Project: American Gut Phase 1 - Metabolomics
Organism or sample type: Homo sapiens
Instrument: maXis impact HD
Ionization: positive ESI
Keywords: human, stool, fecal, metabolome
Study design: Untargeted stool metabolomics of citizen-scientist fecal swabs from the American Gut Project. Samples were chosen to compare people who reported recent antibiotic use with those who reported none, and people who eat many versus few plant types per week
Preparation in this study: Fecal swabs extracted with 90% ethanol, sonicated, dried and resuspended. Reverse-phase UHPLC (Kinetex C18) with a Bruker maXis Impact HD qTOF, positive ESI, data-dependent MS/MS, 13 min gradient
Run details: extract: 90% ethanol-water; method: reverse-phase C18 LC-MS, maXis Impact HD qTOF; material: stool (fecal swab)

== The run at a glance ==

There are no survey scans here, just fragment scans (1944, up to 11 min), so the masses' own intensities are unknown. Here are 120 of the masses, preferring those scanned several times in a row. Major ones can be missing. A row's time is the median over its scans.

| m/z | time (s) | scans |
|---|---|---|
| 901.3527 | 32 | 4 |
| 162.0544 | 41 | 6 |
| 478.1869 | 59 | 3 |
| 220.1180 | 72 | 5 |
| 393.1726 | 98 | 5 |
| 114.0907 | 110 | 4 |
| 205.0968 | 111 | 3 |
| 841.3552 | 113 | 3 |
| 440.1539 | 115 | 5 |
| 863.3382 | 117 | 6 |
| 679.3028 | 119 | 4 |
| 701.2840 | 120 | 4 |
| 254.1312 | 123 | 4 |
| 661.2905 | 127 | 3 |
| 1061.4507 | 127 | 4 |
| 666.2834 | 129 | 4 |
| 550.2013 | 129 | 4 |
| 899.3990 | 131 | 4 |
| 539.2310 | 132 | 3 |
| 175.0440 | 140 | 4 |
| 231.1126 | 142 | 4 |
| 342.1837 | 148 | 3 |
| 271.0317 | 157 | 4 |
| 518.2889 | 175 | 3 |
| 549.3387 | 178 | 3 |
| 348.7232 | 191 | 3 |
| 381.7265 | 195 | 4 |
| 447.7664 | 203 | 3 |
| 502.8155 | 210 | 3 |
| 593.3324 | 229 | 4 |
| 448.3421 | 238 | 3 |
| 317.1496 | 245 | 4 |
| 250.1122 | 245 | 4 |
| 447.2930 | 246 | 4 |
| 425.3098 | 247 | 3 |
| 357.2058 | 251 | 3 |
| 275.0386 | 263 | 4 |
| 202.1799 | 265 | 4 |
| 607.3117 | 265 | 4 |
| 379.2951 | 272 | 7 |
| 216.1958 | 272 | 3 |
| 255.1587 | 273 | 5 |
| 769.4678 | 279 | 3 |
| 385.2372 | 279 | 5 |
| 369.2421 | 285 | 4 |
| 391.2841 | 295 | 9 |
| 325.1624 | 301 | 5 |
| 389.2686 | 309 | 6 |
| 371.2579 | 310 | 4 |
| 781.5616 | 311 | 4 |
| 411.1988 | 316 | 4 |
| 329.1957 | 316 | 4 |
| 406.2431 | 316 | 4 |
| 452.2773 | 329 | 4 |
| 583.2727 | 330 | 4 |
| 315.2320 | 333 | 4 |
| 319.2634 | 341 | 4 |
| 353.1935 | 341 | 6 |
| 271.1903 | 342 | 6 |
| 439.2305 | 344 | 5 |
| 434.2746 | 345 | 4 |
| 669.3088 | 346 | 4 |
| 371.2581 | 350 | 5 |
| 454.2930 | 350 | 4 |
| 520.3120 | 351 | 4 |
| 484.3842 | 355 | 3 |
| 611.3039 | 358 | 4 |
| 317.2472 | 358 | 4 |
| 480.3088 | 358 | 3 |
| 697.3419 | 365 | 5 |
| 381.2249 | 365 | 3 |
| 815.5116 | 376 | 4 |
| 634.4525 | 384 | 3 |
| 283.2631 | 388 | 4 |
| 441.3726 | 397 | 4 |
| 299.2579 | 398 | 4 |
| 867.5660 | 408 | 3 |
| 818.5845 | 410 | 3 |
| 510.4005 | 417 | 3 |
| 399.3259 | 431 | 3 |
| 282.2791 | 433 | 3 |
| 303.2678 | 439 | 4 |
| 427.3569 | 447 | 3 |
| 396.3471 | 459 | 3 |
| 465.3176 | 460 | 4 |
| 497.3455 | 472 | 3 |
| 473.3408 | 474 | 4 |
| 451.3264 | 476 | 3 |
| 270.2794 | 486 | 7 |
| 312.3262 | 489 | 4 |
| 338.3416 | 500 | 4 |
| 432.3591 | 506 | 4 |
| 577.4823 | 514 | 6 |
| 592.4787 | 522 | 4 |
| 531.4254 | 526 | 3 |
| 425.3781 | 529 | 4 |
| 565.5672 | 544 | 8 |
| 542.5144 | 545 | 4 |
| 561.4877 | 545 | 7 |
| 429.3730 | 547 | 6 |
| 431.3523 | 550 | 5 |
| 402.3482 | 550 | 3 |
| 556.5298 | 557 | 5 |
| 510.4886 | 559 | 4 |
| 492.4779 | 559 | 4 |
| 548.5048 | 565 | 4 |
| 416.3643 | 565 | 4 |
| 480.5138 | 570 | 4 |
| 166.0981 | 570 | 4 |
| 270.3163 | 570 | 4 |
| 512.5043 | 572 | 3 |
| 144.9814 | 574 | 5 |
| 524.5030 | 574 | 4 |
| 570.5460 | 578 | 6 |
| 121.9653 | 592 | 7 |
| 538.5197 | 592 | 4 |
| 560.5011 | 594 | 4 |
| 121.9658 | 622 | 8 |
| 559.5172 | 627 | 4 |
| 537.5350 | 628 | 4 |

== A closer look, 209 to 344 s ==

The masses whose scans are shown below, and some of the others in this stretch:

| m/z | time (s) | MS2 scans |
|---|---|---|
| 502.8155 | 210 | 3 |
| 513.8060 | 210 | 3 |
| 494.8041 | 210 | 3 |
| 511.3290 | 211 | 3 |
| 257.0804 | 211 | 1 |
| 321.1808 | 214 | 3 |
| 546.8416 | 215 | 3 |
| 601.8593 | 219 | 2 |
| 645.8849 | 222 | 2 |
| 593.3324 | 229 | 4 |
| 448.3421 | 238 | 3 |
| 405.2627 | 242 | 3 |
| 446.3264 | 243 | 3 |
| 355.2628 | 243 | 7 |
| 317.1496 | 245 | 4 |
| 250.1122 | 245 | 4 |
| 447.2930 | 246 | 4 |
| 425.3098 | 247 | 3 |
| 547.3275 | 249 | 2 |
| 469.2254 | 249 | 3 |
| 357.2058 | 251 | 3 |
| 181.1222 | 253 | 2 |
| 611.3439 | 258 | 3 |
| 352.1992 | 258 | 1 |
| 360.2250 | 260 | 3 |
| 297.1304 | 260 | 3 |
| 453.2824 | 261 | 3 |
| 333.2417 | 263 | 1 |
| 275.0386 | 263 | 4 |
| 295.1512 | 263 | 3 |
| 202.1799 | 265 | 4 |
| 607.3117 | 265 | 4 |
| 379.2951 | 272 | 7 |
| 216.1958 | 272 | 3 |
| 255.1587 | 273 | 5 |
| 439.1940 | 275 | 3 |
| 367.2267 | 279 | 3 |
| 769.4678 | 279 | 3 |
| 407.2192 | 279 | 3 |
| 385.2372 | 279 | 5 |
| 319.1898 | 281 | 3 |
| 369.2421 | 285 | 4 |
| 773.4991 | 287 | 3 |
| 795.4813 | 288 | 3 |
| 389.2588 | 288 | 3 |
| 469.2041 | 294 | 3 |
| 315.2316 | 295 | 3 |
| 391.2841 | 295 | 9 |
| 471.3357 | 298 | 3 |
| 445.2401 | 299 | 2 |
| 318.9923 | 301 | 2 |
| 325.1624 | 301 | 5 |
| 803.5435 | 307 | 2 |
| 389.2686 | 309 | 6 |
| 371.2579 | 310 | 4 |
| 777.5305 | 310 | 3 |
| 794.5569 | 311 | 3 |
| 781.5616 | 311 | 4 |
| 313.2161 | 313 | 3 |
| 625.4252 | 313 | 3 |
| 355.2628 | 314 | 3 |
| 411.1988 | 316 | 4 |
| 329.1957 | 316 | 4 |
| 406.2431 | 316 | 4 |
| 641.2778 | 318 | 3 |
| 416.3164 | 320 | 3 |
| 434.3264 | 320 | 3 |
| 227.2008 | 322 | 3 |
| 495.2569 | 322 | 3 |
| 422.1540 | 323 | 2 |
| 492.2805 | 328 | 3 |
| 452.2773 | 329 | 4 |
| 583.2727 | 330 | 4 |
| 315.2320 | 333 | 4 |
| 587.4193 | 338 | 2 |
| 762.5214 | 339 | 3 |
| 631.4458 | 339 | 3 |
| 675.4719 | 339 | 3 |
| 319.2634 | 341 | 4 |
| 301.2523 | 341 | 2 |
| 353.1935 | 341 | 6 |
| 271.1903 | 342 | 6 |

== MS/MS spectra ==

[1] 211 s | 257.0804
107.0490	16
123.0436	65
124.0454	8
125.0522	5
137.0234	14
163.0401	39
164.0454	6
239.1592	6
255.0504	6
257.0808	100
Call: [M+H]+ of C15H12O4; probably isoliquiritigenin, O=C(C=Cc1ccc(O)cc1)c1ccc(O)cc1O or a near isomer. Confidence 0.80. Class: Linear 1,3-diarylpropanoids. This scan alone may not settle the call.
Candidates for C15H12O4 [M+H]+, with the chance of each:
- isoliquiritigenin, O=C(C=Cc1ccc(O)cc1)c1ccc(O)cc1O, p=0.38
- Liquiritigenin, O=C1CC(c2ccc(O)cc2)Oc2cc(O)ccc21, p=0.11
- not listed, p=0.51
Annotated peaks:
- 107.0490 C7H7O+
- 123.0436 C7H7O2+
- 137.0234 C7H5O3+
- 257.0808 precursor

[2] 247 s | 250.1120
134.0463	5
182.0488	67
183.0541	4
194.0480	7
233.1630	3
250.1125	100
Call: Precursor loses C4H8 to 194.0480, C5H8 to 182.0488.

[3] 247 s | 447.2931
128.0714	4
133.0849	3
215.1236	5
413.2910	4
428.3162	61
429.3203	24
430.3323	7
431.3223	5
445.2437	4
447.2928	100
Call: Ion formula probably C21H44NaO8+. This ion alone may not settle the call.

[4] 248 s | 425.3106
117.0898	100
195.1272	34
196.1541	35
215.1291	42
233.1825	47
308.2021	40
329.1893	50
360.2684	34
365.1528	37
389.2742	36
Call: [M+H]+ of C21H44O8; a weak lead is PPG (7), CC(O)COC(C)COC(C)COC(C)COC(C)COC(C)COC(C)CO or something close to it.

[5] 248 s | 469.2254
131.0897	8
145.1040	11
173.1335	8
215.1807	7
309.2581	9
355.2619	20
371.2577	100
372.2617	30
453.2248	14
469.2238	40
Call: Ion formula probably C24H37O7S+. Confidence 0.59.
Annotated peaks:
- 145.1040 C8H17S+
- 309.2581 C23H33+
- 371.2577 C24H35O3+ (loss of H2O4S)
- 469.2238 precursor

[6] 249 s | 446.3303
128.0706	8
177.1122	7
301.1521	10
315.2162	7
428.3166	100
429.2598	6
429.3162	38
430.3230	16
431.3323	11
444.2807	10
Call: Ion formula probably C24H48NO4S+. Confidence 0.85.
Annotated peaks:
- 128.0706 C6H10NO2+
- 428.3166 C24H46NO3S+ (loss of H2O)

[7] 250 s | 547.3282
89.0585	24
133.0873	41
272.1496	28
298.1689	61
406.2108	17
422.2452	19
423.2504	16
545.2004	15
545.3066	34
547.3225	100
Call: Not annotated.

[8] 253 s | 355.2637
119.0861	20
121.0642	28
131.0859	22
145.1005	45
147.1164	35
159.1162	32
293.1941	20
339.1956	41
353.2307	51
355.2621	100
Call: Ion formula probably C24H35O2+.

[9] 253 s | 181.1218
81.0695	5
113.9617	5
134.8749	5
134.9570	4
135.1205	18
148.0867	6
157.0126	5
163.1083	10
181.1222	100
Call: Ion formula C11H17O2+; adduct and structure open.

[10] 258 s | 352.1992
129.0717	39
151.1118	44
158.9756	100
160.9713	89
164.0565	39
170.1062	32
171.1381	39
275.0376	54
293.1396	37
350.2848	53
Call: By mass alone: 171.1381 C10H19O2+, 151.1118 C10H15O+.

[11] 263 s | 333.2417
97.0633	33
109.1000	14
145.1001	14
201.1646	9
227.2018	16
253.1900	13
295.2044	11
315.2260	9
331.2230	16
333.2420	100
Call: Ion formula probably C21H33O3+.

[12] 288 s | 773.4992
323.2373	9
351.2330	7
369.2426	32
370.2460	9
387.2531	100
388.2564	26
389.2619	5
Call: Ion formula C48H69O8+; adduct and structure open. Confidence 0.93. Class: Steroids and steroid derivatives.
Annotated peaks:
- 323.2373 C23H31O+
- 369.2426 C24H33O3+
- 387.2531 C24H35O4+

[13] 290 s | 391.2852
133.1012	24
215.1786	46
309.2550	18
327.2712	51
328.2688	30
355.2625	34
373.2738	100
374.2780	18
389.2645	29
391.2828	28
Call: Ion formula C24H39O4+; adduct and structure open. Confidence 1.00.
Candidates for C24H38O4 [M+H]+, with the chance of each:
- 12-Ketolithocholic acid, CC(CCC(=O)O)C1CCC2C3CCC4CC(O)CCC4(C)C3CC(=O)C12C, p=0.12
- not listed, p=0.88
Annotated peaks:
- 133.1012 C10H13+
- 215.1786 C16H23+
- 355.2625 C24H35O2+ (loss of 2 H2O)
- 373.2738 C24H37O3+ (loss of H2O)
- 391.2828 precursor

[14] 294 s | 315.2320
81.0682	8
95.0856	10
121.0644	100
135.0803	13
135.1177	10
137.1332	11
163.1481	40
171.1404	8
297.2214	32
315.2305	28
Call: Ion C21H31O2+, likely [M+H]+ of C21H30O2; structure open. Confidence 0.97. Class: Steroids and steroid derivatives.
Candidates for C21H30O2 [M+H]+, with the chance of each:
- CC(O)C1CCC2C3CCC4=CC(=O)C=CC4(C)C3CCC12C (in silico), p=0.11
- CCC1(O)CCC2C3CCC4=CC(=O)C=CC4(C)C3CCC21C, p=0.06
- not listed, p=0.83
Annotated peaks:
- 95.0856 C7H11+
- 121.0644 C8H9O+
- 135.0803 C9H11O+
- 163.1481 C12H19+
- 297.2214 C21H29O+ (loss of H2O)

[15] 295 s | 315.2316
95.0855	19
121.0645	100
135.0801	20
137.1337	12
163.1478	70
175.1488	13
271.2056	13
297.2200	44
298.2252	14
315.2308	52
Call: Ion C21H31O2+, likely [M+H]+ of C21H30O2; structure open. Confidence 0.99.
Candidates for C21H30O2 [M+H]+, with the chance of each:
- CC(O)C1CCC2C3CCC4=CC(=O)C=CC4(C)C3CCC12C (in silico), p=0.11
- CCC1(O)CCC2C3CCC4=CC(=O)C=CC4(C)C3CCC21C, p=0.06
- not listed, p=0.83
Annotated peaks:
- 95.0855 C7H11+
- 121.0645 C8H9O+
- 135.0801 C9H11O+
- 163.1478 C12H19+
- 271.2056 C19H27O+ (loss of C2H4O)
- 297.2200 C21H29O+ (loss of H2O)
- 315.2308 precursor

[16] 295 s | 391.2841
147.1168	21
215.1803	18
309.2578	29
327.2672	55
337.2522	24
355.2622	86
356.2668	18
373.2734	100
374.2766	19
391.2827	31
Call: C24H38O4, [M+H]+: 12-Ketolithocholic acid or an isomer (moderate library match). CC(CCC(=O)O)C1CCC2C3CCC4CC(O)CCC4(C)C3CC(=O)C12C. Compound class: Lipids and lipid-like molecules / Steroids and steroid derivatives.
Annotated peaks:
- 147.1168 C11H15+
- 309.2578 C23H33+
- 327.2672 C23H35O+ (loss of CH2O2 + H2O)
- 337.2522 C24H33O+ (loss of 3 H2O)
- 355.2622 C24H35O2+ (loss of 2 H2O)
- 373.2734 C24H37O3+ (loss of H2O)
- 391.2827 precursor

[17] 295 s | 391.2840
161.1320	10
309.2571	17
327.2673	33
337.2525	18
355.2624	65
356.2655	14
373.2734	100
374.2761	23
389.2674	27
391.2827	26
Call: Ion formula C24H39O4+; adduct and structure open. Confidence 1.00. Class: Steroids and steroid derivatives.
Annotated peaks:
- 161.1320 C12H17+
- 309.2571 C23H33+
- 327.2673 C23H35O+ (loss of CH2O2 + H2O)
- 337.2525 C24H33O+ (loss of 3 H2O)
- 355.2624 C24H35O2+ (loss of 2 H2O)
- 373.2734 C24H37O3+ (loss of H2O)
- 391.2827 precursor

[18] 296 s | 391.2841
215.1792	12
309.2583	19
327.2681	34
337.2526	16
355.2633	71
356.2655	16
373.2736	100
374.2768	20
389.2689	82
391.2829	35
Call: Ion formula C24H39O4+; adduct and structure open. Confidence 1.00. Class: Steroids and steroid derivatives.
Annotated peaks:
- 215.1792 C16H23+
- 327.2681 C23H35O+ (loss of CH2O2 + H2O)
- 337.2526 C24H33O+ (loss of 3 H2O)
- 355.2633 C24H35O2+ (loss of 2 H2O)
- 373.2736 C24H37O3+ (loss of H2O)
- 391.2829 precursor

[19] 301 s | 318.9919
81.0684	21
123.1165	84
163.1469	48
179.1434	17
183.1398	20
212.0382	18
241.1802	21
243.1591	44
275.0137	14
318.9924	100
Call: Not annotated.

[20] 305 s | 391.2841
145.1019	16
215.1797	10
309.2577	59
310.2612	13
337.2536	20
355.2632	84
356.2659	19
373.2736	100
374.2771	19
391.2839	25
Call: C24H38O4, [M+H]+: 12-Ketolithocholic acid or an isomer (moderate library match). CC(CCC(=O)O)C1CCC2C3CCC4CC(O)CCC4(C)C3CC(=O)C12C. Class: Lipids and lipid-like molecules / Steroids and steroid derivatives.
Annotated peaks:
- 215.1797 C16H23+
- 309.2577 C23H33+
- 355.2632 C24H35O2+ (loss of 2 H2O)
- 373.2736 C24H37O3+ (loss of H2O)
- 391.2839 precursor

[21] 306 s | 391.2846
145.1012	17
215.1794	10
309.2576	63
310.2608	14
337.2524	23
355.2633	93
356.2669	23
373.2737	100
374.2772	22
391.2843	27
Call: C24H38O4, seen as [M+H]+. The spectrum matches 12-Ketolithocholic acid, C1CC(O)CC2CCC3C(CC(=O)C4(C)C(C(C)CCC(=O)O)CCC34)C12C (MSI level 2).
Annotated peaks:
- 145.1012 C11H13+
- 215.1794 C16H23+
- 309.2576 C23H33+
- 337.2524 C24H33O+ (loss of 3 H2O)
- 355.2633 C24H35O2+ (loss of 2 H2O)
- 373.2737 C24H37O3+ (loss of H2O)
- 391.2843 precursor

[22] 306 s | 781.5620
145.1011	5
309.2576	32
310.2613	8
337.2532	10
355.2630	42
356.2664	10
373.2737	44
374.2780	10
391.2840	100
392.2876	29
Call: Ion formula C48H77O8+; adduct and structure open. Confidence 1.00. Class: Steroids and steroid derivatives.
Annotated peaks:
- 145.1011 C11H13+
- 309.2576 C23H33+
- 355.2630 C24H35O2+
- 373.2737 C24H37O3+
- 391.2840 C24H39O4+

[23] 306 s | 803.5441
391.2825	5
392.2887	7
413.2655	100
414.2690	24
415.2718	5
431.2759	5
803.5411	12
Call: Ion formula C48H76NaO8+; adduct and structure open. Confidence 1.00.

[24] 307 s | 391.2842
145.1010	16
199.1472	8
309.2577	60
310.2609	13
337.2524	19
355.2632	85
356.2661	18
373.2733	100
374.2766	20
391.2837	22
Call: [M+H]+, C24H38O4, C(=O)(O)CCC(C)C1CCC2C3CCC4CC(O)CCC4(C)C3CC(=O)C12C, 12-Ketolithocholic acid [level 2] Regioisomers cannot be ruled out by MS2.
Annotated peaks:
- 145.1010 C11H13+
- 199.1472 C15H19+
- 309.2577 C23H33+
- 337.2524 C24H33O+ (loss of 3 H2O)
- 355.2632 C24H35O2+ (loss of 2 H2O)
- 373.2733 C24H37O3+ (loss of H2O)
- 391.2837 precursor

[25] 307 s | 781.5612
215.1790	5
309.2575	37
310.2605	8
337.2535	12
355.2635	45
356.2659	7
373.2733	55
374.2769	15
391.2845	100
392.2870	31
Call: Ion formula C48H77O8+; adduct and structure open. Confidence 1.00. Class: Steroids and steroid derivatives.
Annotated peaks:
- 215.1790 C16H23+
- 309.2575 C23H33+
- 355.2635 C24H35O2+
- 373.2733 C24H37O3+
- 391.2845 C24H39O4+

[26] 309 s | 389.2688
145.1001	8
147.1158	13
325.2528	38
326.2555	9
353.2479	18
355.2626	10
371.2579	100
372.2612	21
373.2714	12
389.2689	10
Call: Ion formula C24H37O4+; adduct and structure open. Confidence 1.00. Class: Steroids and steroid derivatives.
Annotated peaks:
- 145.1001 C11H13+
- 147.1158 C11H15+
- 325.2528 C23H33O+ (loss of CH2O2 + H2O)
- 353.2479 C24H33O2+ (loss of 2 H2O)
- 371.2579 C24H35O3+ (loss of H2O)
- 389.2689 precursor

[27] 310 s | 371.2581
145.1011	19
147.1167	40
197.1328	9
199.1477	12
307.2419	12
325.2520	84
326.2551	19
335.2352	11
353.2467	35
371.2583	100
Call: Ion formula C24H35O3+; adduct and structure open. Confidence 1.00.
Annotated peaks:
- 145.1011 C11H13+
- 147.1167 C11H15+
- 197.1328 C15H17+
- 199.1477 C15H19+
- 307.2419 C23H31+ (loss of CH2O2 + H2O)
- 325.2520 C23H33O+ (loss of CH2O2)
- 335.2352 C24H31O+ (loss of 2 H2O)
- 353.2467 C24H33O2+ (loss of H2O)
- 371.2583 precursor

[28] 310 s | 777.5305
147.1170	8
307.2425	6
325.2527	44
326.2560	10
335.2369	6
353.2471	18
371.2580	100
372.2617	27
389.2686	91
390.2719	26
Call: Ion formula C48H73O8+; adduct and structure open. Confidence 1.00. Class: Steroids and steroid derivatives.
Annotated peaks:
- 147.1170 C11H15+
- 307.2425 C23H31+
- 325.2527 C23H33O+
- 335.2369 C24H31O+
- 353.2471 C24H33O2+
- 371.2580 C24H35O3+
- 389.2686 C24H37O4+

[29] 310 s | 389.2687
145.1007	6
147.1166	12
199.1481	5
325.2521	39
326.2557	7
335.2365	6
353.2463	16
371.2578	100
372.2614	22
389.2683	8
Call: Ion formula C24H37O4+; adduct and structure open. Confidence 1.00. Class: Steroids and steroid derivatives.
Annotated peaks:
- 145.1007 C11H13+
- 147.1166 C11H15+
- 199.1481 C15H19+
- 325.2521 C23H33O+ (loss of CH2O2 + H2O)
- 335.2365 C24H31O+ (loss of 3 H2O)
- 353.2463 C24H33O2+ (loss of 2 H2O)
- 371.2578 C24H35O3+ (loss of H2O)
- 389.2683 precursor

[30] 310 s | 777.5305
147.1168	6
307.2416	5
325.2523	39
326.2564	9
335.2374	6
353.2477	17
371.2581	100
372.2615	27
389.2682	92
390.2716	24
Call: Ion formula C48H73O8+; adduct and structure open. Confidence 1.00. Class: Steroids and steroid derivatives.
Annotated peaks:
- 147.1168 C11H15+
- 307.2416 C23H31+
- 325.2523 C23H33O+
- 335.2374 C24H31O+
- 353.2477 C24H33O2+
- 371.2581 C24H35O3+
- 389.2682 C24H37O4+

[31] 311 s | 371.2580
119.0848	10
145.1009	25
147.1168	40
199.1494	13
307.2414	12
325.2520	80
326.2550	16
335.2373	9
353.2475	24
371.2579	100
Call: Ion formula C24H35O3+; adduct and structure open. Confidence 1.00. Class: Steroids and steroid derivatives.
Annotated peaks:
- 119.0848 C9H11+
- 145.1009 C11H13+
- 147.1168 C11H15+
- 307.2414 C23H31+ (loss of CH2O2 + H2O)
- 325.2520 C23H33O+ (loss of CH2O2)
- 335.2373 C24H31O+ (loss of 2 H2O)
- 353.2475 C24H33O2+ (loss of H2O)
- 371.2579 precursor

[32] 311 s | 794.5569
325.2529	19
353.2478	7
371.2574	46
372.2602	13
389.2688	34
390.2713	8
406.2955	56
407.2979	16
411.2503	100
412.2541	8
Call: Ion formula C48H76NO8+; adduct and structure open. This ion alone may not settle the call. Confidence 0.91.
Annotated peaks:
- 325.2529 C23H33O+
- 353.2478 C24H33O2+
- 371.2574 C24H35O3+
- 389.2688 C24H37O4+
- 406.2955 C24H40NO4+
- 411.2503 C26H35O4+

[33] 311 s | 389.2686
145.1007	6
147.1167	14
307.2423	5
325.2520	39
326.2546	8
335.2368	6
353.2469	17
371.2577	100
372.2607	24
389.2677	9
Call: Ion formula C24H37O4+; adduct and structure open. Confidence 1.00. Class: Steroids and steroid derivatives.
Annotated peaks:
- 145.1007 C11H13+
- 147.1167 C11H15+
- 307.2423 C23H31+
- 325.2520 C23H33O+ (loss of CH2O2 + H2O)
- 335.2368 C24H31O+ (loss of 3 H2O)
- 353.2469 C24H33O2+ (loss of 2 H2O)
- 371.2577 C24H35O3+ (loss of H2O)
- 389.2677 precursor

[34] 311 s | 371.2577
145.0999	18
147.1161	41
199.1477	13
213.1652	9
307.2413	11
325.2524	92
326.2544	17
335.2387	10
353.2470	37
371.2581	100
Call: Ion formula C24H35O3+; adduct and structure open. Confidence 1.00. Class: Steroids and steroid derivatives.
Annotated peaks:
- 145.0999 C11H13+
- 147.1161 C11H15+
- 199.1477 C15H19+
- 307.2413 C23H31+ (loss of CH2O2 + H2O)
- 325.2524 C23H33O+ (loss of CH2O2)
- 353.2470 C24H33O2+ (loss of H2O)
- 371.2581 precursor

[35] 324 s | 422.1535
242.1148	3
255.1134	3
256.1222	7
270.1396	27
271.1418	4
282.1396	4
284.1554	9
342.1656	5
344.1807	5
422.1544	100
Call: [M+H]+ of C20H24FN3O4S; a weak lead is CC(C)c1nc(N(C)S(C)(=O)=O)nc(-c2ccc(F)cc2)c1C=CC1OCCO1 or something close to it. Confidence 0.52.
Annotated peaks:
- 255.1134 C12H16FN2O3+
- 270.1396 C16H17FN3+
- 282.1396 C17H17FN3+
- 284.1554 C17H19FN3+
- 422.1544 precursor

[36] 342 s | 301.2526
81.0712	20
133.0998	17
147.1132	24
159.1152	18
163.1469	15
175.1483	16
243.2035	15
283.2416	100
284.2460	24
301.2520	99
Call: Ion formula C21H33O+; adduct and structure open. Confidence 0.95.
Candidates for C21H32O [M+H]+, with the chance of each:
- C=CC1CCC2C3CC=C4CCC(O)CC4(C)C3CCC12C, p=0.15
- CC1(C)CC2C3CC=C4CCCCC4(C)C3CCC2(C)C1=O, p=0.09
- C=CC1CCC2C3CC=C4CC(O)CCC4(C)C3CCC12C, p=0.08
- Allylestrenol, C=CCC1(O)CCC2C3CCC4=CCCCC4C3CCC21C, p=0.08
- CCC1=CCC2C3CC=C4CC(O)CCC4(C)C3CCC12C, p=0.04
- not listed, p=0.56
Annotated peaks:
- 133.0998 C10H13+
- 163.1469 C12H19+
- 175.1483 C13H19+
- 283.2416 C21H31+ (loss of H2O)
- 301.2520 precursor

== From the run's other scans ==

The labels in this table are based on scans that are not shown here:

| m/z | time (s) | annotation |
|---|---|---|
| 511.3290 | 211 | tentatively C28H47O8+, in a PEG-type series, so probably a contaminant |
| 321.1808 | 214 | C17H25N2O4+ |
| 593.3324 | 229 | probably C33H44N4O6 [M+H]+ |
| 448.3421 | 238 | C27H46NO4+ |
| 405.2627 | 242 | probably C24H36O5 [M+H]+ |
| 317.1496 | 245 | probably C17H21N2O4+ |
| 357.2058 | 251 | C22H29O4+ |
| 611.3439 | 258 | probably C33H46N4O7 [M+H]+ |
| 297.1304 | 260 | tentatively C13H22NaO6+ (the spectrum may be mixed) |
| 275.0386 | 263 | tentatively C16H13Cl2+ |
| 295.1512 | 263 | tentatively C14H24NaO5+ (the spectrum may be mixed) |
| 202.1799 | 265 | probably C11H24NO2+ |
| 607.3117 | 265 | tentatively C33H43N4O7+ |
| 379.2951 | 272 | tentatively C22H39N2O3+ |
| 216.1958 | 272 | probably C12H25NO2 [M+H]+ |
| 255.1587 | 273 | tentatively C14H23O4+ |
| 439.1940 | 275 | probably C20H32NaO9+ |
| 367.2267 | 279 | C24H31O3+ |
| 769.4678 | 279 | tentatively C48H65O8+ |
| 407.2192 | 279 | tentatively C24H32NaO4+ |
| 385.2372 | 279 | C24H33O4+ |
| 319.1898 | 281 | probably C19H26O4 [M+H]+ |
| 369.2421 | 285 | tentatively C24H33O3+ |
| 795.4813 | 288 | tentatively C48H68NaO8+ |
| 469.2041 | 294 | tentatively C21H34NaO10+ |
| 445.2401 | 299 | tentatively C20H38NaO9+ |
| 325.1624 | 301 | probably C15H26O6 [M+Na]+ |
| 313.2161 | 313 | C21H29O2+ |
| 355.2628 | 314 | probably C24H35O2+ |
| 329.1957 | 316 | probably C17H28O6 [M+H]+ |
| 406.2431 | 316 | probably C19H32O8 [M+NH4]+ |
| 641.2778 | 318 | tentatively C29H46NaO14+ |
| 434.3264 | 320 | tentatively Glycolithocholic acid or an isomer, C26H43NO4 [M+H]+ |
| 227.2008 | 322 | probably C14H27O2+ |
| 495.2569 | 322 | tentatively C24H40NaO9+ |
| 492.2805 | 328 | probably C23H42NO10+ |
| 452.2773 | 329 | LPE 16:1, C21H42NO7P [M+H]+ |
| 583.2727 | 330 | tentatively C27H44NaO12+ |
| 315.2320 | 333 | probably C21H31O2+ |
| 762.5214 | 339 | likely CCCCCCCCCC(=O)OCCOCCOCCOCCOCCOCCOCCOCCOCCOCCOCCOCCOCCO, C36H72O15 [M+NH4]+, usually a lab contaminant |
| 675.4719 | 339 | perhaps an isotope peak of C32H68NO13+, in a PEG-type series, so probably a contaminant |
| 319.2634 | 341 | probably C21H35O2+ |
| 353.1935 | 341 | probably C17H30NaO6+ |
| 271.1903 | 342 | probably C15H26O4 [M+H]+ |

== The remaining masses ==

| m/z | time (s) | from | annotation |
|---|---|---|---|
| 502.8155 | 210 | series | probably a PEG-type polymer or detergent, one of a series 44.026 Da apart in neutral mass |
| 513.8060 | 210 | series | probably a PEG-type polymer or detergent, one of a series 44.026 Da apart in neutral mass |
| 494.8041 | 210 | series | probably a PEG-type polymer or detergent, one of a series 44.026 Da apart in neutral mass |
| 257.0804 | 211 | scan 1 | likely isoliquiritigenin or an isomer, C15H12O4 [M+H]+ |
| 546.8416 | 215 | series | probably a PEG-type polymer or detergent, one of a series 44.026 Da apart in neutral mass |
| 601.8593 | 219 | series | probably a PEG-type polymer or detergent, one of a series 44.026 Da apart in neutral mass |
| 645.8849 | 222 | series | probably a PEG-type polymer or detergent, one of a series 44.026 Da apart in neutral mass |
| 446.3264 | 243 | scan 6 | tentatively C24H48NO4S+ |
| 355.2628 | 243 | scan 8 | tentatively C24H35O2+ |
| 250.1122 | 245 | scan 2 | unknown |
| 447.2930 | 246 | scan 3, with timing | probably [M+Na]+ of the molecule that gives 425.3098 (tentatively PPG (7) or an isomer), usually a lab contaminant |
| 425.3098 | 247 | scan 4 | tentatively PPG (7) or an isomer, C21H44O8 [M+H]+, usually a lab contaminant |
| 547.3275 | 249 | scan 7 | unknown |
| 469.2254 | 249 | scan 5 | tentatively C24H37O7S+ |
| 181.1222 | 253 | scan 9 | probably C11H17O2+ |
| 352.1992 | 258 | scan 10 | unknown |
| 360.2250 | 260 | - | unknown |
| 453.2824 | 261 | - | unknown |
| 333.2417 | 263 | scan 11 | tentatively C21H33O3+ |
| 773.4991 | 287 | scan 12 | C48H69O8+ |
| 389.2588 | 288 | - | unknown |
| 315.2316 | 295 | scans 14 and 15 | probably C21H30O2 [M+H]+ |
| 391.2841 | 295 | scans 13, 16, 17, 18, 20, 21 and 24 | putatively 12-Ketolithocholic acid, C24H38O4 [M+H]+ |
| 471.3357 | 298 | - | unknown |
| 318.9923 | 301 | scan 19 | unknown |
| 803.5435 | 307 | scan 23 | C48H76NaO8+ |
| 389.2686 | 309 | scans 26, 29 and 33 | C24H37O4+ |
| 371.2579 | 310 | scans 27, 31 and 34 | C24H35O3+ |
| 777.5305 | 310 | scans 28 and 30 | C48H73O8+ |
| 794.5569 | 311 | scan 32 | probably C48H76NO8+ |
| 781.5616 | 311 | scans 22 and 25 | C48H77O8+ |
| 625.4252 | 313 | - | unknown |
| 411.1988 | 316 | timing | probably [M+Na]+ of the molecule that gives 406.2431 (C19H32O8) |
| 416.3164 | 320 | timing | probably [M+H-H2O]+ of the molecule that gives 434.3264 (tentatively Glycolithocholic acid or an isomer) |
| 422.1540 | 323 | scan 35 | tentatively CC(C)c1nc(N(C)S(C)(=O)=O)nc(-c2ccc(F)cc2)c1C=CC1OCCO1 or an isomer, C20H24FN3O4S [M+H]+ |
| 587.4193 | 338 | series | probably a PEG-type polymer or detergent, one of a series 44.026 Da apart in neutral mass |
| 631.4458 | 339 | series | probably a PEG-type polymer or detergent, one of a series 44.026 Da apart in neutral mass |
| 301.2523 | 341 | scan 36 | C21H33O+ |

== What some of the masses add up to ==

- At 247 s, 2 masses probably come from one molecule, tentatively PPG (7) or an isomer (C21H44O8), usually a lab contaminant: 425.3098 [M+H]+ and 447.2930 [M+Na]+.
- At 316 s, 2 masses probably come from one molecule, C19H32O8: 406.2431 [M+NH4]+ and 411.1988 [M+Na]+.
- At 320 s, 2 masses probably come from one molecule, tentatively Glycolithocholic acid or an isomer (C26H43NO4): 434.3264 [M+H]+ and 416.3164 [M+H-H2O]+.